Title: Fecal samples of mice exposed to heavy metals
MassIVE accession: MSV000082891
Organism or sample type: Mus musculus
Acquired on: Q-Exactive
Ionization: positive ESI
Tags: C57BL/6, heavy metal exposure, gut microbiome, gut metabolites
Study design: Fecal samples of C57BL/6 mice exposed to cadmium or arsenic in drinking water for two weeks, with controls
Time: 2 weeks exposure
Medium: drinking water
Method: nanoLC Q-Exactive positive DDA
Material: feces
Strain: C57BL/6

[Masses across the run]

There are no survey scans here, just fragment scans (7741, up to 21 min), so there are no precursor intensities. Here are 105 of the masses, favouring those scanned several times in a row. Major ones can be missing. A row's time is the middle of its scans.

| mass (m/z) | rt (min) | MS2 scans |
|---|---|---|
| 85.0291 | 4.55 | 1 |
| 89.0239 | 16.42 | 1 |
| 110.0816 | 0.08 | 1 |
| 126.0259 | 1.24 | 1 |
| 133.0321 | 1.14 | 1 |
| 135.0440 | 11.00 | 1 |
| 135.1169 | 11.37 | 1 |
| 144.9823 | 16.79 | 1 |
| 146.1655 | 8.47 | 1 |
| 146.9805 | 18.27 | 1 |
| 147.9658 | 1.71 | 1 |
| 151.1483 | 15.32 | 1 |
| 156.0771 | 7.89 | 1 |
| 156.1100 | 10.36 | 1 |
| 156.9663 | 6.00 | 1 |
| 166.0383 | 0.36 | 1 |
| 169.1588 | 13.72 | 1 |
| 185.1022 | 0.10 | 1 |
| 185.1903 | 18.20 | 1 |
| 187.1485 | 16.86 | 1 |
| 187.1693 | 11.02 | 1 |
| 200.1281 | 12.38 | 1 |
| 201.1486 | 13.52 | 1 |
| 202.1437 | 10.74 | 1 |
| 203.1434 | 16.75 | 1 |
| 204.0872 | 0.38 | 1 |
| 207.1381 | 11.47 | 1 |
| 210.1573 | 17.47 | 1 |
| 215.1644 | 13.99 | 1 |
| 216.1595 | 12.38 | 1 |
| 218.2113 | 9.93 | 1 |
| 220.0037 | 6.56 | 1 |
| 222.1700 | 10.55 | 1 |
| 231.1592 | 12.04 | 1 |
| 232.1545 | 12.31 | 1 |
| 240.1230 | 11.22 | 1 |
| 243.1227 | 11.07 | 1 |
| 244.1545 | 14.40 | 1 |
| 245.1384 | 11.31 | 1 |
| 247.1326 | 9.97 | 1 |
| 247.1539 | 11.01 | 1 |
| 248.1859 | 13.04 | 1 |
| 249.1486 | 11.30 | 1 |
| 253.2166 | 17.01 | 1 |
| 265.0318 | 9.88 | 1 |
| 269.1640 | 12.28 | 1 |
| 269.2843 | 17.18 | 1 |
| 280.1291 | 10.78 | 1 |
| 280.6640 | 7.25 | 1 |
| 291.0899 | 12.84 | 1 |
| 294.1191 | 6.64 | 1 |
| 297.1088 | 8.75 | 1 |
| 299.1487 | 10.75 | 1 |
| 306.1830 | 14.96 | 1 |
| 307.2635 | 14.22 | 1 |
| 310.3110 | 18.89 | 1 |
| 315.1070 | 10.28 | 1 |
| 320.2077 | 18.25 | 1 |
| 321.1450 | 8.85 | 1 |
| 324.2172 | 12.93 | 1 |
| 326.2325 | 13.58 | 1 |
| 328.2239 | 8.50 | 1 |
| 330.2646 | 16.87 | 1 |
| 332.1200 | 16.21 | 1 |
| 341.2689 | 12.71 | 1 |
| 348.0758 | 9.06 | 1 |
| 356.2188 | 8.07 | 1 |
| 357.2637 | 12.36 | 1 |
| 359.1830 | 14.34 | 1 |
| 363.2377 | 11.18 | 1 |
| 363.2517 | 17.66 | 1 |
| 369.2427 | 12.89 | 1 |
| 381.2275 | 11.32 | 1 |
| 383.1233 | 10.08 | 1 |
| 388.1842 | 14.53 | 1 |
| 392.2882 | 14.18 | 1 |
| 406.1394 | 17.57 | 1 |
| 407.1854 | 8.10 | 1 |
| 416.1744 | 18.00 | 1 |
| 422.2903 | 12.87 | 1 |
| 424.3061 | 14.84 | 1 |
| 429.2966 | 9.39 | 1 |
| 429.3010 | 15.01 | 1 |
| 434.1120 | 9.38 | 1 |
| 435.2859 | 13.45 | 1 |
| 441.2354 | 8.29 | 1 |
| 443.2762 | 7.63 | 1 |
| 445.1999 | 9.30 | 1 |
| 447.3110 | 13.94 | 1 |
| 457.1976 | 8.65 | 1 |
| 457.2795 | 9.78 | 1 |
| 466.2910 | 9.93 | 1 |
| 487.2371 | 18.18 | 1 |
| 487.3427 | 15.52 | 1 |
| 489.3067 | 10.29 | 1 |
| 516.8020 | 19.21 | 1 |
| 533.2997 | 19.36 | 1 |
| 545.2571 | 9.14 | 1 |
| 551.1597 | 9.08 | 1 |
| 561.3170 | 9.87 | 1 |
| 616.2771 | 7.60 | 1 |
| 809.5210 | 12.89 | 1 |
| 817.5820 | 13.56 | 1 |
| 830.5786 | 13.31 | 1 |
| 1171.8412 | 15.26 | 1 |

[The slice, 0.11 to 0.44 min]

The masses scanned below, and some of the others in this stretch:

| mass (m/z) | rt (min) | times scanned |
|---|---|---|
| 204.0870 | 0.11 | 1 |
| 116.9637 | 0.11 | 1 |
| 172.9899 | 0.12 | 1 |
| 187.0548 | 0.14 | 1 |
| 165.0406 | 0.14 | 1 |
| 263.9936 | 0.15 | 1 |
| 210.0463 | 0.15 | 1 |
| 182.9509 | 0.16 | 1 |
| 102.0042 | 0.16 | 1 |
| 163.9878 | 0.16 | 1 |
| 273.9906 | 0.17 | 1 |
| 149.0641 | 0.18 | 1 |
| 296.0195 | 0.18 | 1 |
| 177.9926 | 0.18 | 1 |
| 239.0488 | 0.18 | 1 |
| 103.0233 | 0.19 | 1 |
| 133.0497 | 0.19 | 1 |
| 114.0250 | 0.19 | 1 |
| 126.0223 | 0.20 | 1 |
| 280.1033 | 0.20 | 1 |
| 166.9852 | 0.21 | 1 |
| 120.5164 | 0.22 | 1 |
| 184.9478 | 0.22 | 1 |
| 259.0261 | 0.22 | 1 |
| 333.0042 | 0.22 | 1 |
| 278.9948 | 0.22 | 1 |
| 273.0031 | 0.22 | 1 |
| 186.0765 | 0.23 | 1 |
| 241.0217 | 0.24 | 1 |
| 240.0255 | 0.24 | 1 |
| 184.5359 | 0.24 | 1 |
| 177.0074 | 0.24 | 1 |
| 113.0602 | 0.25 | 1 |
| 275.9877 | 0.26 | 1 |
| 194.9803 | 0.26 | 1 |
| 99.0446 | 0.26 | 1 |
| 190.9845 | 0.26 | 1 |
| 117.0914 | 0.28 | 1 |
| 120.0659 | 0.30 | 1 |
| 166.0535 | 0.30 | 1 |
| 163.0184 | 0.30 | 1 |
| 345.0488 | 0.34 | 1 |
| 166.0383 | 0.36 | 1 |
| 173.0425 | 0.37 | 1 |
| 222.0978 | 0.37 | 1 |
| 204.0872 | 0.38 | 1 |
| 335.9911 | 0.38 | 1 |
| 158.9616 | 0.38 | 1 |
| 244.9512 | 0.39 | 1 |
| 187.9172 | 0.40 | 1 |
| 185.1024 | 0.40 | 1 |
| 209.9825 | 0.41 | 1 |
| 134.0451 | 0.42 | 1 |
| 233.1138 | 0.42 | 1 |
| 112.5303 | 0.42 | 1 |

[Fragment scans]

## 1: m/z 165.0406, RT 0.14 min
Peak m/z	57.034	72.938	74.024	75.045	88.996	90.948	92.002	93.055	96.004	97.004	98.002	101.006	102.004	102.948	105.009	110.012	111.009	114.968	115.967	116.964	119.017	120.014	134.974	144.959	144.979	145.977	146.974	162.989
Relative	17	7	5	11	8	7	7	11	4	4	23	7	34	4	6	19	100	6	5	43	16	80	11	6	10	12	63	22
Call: Precursor loses 3 H2O to 111.009. By mass alone: 93.055 C3H9O3+, 75.045 C3H7O2+, 57.034 C3H5O+.

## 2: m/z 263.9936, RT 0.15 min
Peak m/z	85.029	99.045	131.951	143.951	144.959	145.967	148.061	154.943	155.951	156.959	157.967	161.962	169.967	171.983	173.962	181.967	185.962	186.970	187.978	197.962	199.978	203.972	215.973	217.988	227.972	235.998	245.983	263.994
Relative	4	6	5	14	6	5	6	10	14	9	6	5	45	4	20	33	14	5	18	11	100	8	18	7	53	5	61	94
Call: Likely inorganic or metal-containing ion. (p = 0.80)

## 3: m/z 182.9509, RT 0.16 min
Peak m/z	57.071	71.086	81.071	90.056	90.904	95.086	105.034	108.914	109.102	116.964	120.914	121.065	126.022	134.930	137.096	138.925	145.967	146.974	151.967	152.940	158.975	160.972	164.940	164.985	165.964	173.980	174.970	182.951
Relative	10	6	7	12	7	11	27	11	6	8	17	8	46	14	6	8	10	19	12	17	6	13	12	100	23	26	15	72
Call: Likely inorganic or metal-containing ion. (p = 0.80)

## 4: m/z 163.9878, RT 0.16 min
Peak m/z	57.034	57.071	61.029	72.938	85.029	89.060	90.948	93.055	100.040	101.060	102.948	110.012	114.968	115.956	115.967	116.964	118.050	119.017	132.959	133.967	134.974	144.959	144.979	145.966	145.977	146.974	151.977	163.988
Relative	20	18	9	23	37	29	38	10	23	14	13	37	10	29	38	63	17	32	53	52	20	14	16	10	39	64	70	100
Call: Reads as iron adduct ion (FeC2H8N2O3+). (p = 0.96)

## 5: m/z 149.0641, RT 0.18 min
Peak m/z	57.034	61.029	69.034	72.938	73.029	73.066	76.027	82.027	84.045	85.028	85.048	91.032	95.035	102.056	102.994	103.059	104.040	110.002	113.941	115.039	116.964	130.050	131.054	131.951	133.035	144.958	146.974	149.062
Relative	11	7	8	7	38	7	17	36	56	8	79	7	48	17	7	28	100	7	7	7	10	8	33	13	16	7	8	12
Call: Ion formula C5H10NO4+; adduct and structure open. What was isolated is the M+1 isotope of that ion.

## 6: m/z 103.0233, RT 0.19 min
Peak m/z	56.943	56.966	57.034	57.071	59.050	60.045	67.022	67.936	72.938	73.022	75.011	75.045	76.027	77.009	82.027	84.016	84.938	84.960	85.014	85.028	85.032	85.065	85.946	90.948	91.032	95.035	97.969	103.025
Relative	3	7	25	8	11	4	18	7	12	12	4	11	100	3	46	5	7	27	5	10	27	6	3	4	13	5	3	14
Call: By mass alone: 57.034 C3H5O+.

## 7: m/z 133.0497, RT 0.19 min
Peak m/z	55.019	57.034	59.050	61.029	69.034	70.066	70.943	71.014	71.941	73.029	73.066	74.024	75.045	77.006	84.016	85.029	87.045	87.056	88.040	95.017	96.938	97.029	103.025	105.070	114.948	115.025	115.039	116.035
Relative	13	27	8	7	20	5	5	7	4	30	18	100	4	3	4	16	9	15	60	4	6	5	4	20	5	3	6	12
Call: Ion formula C5H9O4+; adduct and structure open. Some main peaks are unassigned, so the spectrum may be mixed.

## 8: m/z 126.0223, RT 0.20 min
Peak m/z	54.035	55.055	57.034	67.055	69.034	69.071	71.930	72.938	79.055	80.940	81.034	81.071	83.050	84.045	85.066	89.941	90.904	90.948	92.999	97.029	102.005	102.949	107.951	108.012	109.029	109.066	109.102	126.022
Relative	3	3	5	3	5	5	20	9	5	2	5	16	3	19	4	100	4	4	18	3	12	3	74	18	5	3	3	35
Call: Tentative composition C2H8NO3S+. The call may need more than this one scan. Some main peaks are unassigned, so the spectrum may be mixed.

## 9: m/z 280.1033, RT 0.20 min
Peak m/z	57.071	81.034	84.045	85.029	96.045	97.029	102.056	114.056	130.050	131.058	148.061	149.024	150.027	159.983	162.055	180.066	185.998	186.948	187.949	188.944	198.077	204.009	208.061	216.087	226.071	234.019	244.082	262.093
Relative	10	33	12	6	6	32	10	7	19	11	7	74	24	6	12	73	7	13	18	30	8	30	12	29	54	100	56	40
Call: Likely formula C10H17NO8 ([M+H]+, ion C10H18NO8+). (p = 0.98).
Structure candidates for C10H17NO8 [M+H]+, most likely first: 5% O=C(O)CCC(NCC(=O)C(O)C(O)CO)C(=O)O (in silico); 3% NC(CCC(=O)O)C(=O)OCC1OC(O)C(O)C1O; 3% O=C(O)CCC(NCC1(O)OCC(O)C1O)C(=O)O (in silico); 89% other

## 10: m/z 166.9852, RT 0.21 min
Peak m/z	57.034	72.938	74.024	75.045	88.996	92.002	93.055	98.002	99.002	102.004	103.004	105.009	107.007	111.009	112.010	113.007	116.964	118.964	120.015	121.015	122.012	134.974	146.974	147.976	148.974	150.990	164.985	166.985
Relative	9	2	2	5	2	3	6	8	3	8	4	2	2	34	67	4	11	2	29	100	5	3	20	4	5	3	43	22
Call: No confident match or formula.

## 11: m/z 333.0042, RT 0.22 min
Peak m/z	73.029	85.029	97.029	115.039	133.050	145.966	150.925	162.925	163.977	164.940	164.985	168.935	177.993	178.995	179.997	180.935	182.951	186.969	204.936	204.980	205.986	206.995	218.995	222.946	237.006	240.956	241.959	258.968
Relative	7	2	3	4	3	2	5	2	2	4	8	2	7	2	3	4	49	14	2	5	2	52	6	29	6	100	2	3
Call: Likely inorganic or metal-containing ion. (p = 0.80)

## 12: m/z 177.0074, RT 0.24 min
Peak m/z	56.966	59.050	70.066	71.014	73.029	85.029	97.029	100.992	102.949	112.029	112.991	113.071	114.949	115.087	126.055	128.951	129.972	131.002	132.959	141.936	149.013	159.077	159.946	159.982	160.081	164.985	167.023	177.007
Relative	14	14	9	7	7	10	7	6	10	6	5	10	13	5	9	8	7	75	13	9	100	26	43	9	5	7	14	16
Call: Precursor loses CO to 149.013, CH2O2 to 131.002. By mass alone: 85.029 C4H5O2+, 73.029 C3H5O2+, 71.014 C3H3O2+.

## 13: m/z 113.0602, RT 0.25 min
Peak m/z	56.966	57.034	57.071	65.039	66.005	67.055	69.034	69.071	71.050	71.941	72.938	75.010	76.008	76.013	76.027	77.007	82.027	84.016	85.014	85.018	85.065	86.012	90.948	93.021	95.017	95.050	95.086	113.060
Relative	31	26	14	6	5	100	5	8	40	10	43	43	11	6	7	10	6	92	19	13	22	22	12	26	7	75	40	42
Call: Likely formula C6H8O2 ([M+H]+, ion C6H9O2+). Some main peaks are unassigned, so the spectrum may be mixed.

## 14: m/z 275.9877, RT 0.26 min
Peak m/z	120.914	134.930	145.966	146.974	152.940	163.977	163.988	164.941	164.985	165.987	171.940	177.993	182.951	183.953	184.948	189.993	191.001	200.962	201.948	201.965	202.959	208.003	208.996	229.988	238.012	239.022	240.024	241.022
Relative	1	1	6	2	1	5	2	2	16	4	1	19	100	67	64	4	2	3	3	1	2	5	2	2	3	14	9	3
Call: Likely inorganic or metal-containing ion. (p = 0.80)

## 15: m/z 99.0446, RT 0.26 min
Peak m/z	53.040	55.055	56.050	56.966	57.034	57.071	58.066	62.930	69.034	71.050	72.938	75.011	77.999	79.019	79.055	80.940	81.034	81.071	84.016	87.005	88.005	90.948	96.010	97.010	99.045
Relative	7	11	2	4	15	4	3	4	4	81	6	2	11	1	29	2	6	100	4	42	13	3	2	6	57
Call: Tentative composition C5H7O2+.

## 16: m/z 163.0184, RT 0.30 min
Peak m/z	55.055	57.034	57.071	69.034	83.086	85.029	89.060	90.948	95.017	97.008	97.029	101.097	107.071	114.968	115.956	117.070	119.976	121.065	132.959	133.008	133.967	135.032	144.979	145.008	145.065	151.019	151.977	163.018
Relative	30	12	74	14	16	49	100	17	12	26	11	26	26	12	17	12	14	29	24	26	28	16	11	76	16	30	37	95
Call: Precursor loses H2O to 145.008, CH2O to 133.008. By mass alone: 85.029 C4H5O2+, 69.034 C4H5O+, 57.034 C3H5O+, 55.055 C4H7+.

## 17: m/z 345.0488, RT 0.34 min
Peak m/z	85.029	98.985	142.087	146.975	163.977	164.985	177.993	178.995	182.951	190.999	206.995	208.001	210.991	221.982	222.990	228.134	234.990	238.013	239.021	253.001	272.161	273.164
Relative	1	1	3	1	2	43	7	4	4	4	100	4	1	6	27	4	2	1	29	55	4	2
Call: Candidate ion formulas, none certain: C12H14N2O8P+ 0.46. Precursor loses C6H12O6 to 164.985.

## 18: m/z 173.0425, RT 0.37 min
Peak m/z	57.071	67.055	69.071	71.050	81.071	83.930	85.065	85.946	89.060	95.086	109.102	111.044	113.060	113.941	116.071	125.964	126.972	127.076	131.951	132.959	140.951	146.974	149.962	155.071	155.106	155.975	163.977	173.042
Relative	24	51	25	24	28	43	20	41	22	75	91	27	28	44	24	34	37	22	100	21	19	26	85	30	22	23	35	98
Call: By mass alone: 89.060 C4H9O2+, 71.050 C4H7O+. Possible markers: 89.060 (polyethylene glycol unit).

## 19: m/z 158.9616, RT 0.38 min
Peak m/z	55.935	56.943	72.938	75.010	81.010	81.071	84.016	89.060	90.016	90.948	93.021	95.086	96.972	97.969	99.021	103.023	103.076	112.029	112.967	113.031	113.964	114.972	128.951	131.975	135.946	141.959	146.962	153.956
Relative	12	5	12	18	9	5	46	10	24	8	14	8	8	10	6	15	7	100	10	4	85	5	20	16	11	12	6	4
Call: Likely salt cluster ion. (p = 0.95)

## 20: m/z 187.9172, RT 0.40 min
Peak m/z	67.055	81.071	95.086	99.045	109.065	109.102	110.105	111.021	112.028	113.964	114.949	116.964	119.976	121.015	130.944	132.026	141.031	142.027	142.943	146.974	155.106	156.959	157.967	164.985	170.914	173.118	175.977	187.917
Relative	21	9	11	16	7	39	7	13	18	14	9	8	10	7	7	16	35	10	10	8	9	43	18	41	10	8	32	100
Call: Unknown.

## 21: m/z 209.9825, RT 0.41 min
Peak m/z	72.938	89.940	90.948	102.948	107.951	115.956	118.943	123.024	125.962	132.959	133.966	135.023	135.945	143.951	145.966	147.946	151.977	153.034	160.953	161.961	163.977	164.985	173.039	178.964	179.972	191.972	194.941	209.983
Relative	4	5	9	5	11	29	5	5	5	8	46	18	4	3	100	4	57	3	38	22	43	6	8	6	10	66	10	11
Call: Likely inorganic or metal-containing ion. (p = 0.80)

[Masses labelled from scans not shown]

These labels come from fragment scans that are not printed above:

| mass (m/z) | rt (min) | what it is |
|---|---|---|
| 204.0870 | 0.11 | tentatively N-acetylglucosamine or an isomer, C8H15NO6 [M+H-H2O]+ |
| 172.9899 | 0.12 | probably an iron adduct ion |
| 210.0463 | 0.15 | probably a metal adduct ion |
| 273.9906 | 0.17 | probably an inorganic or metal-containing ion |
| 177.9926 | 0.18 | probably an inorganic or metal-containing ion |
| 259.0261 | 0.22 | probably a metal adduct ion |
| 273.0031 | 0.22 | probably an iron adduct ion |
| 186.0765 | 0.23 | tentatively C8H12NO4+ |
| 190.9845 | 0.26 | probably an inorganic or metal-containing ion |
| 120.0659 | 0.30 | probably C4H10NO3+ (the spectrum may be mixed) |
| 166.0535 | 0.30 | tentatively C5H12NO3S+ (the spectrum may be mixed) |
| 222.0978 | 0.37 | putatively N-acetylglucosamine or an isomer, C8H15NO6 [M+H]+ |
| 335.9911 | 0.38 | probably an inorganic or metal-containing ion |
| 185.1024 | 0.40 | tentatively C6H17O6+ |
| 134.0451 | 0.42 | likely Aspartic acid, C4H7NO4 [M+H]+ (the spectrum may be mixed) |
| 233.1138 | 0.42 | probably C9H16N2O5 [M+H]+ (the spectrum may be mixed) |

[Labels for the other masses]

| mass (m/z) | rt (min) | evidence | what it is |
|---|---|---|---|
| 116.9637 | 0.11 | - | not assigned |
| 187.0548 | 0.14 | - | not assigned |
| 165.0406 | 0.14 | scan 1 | not assigned |
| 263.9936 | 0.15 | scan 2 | probably an inorganic or metal-containing ion |
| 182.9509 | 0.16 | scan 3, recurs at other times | probably an inorganic or metal-containing ion (perhaps background, or a peak's tail) |
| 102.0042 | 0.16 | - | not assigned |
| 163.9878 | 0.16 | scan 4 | probably an iron adduct ion |
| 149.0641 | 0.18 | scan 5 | perhaps an isotope peak of C5H10NO4+ |
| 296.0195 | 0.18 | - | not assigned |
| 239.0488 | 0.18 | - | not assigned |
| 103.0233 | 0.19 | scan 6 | not assigned |
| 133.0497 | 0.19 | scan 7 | probably C5H9O4+ (the spectrum may be mixed) |
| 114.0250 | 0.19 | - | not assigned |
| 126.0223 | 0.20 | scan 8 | tentatively C2H8NO3S+ (the spectrum may be mixed) |
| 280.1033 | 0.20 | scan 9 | probably C10H17NO8 [M+H]+ |
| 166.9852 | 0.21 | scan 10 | not assigned |
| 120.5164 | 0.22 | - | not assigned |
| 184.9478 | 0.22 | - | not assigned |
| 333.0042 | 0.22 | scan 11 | probably an inorganic or metal-containing ion |
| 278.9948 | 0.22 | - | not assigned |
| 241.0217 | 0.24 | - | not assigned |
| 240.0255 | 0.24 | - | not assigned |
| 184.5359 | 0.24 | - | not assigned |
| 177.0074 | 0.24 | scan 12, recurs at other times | not assigned (perhaps background, or a peak's tail) |
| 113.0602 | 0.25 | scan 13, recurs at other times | probably C6H8O2 [M+H]+ (the spectrum may be mixed) (perhaps background, or a peak's tail) |
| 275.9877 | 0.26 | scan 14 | probably an inorganic or metal-containing ion |
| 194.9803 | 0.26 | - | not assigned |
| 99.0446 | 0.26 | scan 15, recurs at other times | tentatively C5H7O2+ (perhaps background, or a peak's tail) |
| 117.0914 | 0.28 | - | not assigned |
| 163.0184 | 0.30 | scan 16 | not assigned |
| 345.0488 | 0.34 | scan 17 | not assigned |
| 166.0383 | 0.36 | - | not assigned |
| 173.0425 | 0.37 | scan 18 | not assigned |
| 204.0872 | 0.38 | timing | probably [M+H-H2O]+ of the molecule that gives 222.0978 (putatively N-acetylglucosamine or an isomer) |
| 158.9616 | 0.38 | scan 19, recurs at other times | probably a salt cluster ion (perhaps background, or a peak's tail) |
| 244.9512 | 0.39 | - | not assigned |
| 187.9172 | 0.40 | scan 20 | not assigned |
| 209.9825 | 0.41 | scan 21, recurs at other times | probably an inorganic or metal-containing ion (perhaps background, or a peak's tail) |
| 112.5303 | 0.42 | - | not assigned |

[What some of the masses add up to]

- At 0.37 min, 2 masses probably come from one molecule, putatively N-acetylglucosamine or an isomer (C8H15NO6): 222.0978 [M+H]+ and 204.0872 [M+H-H2O]+.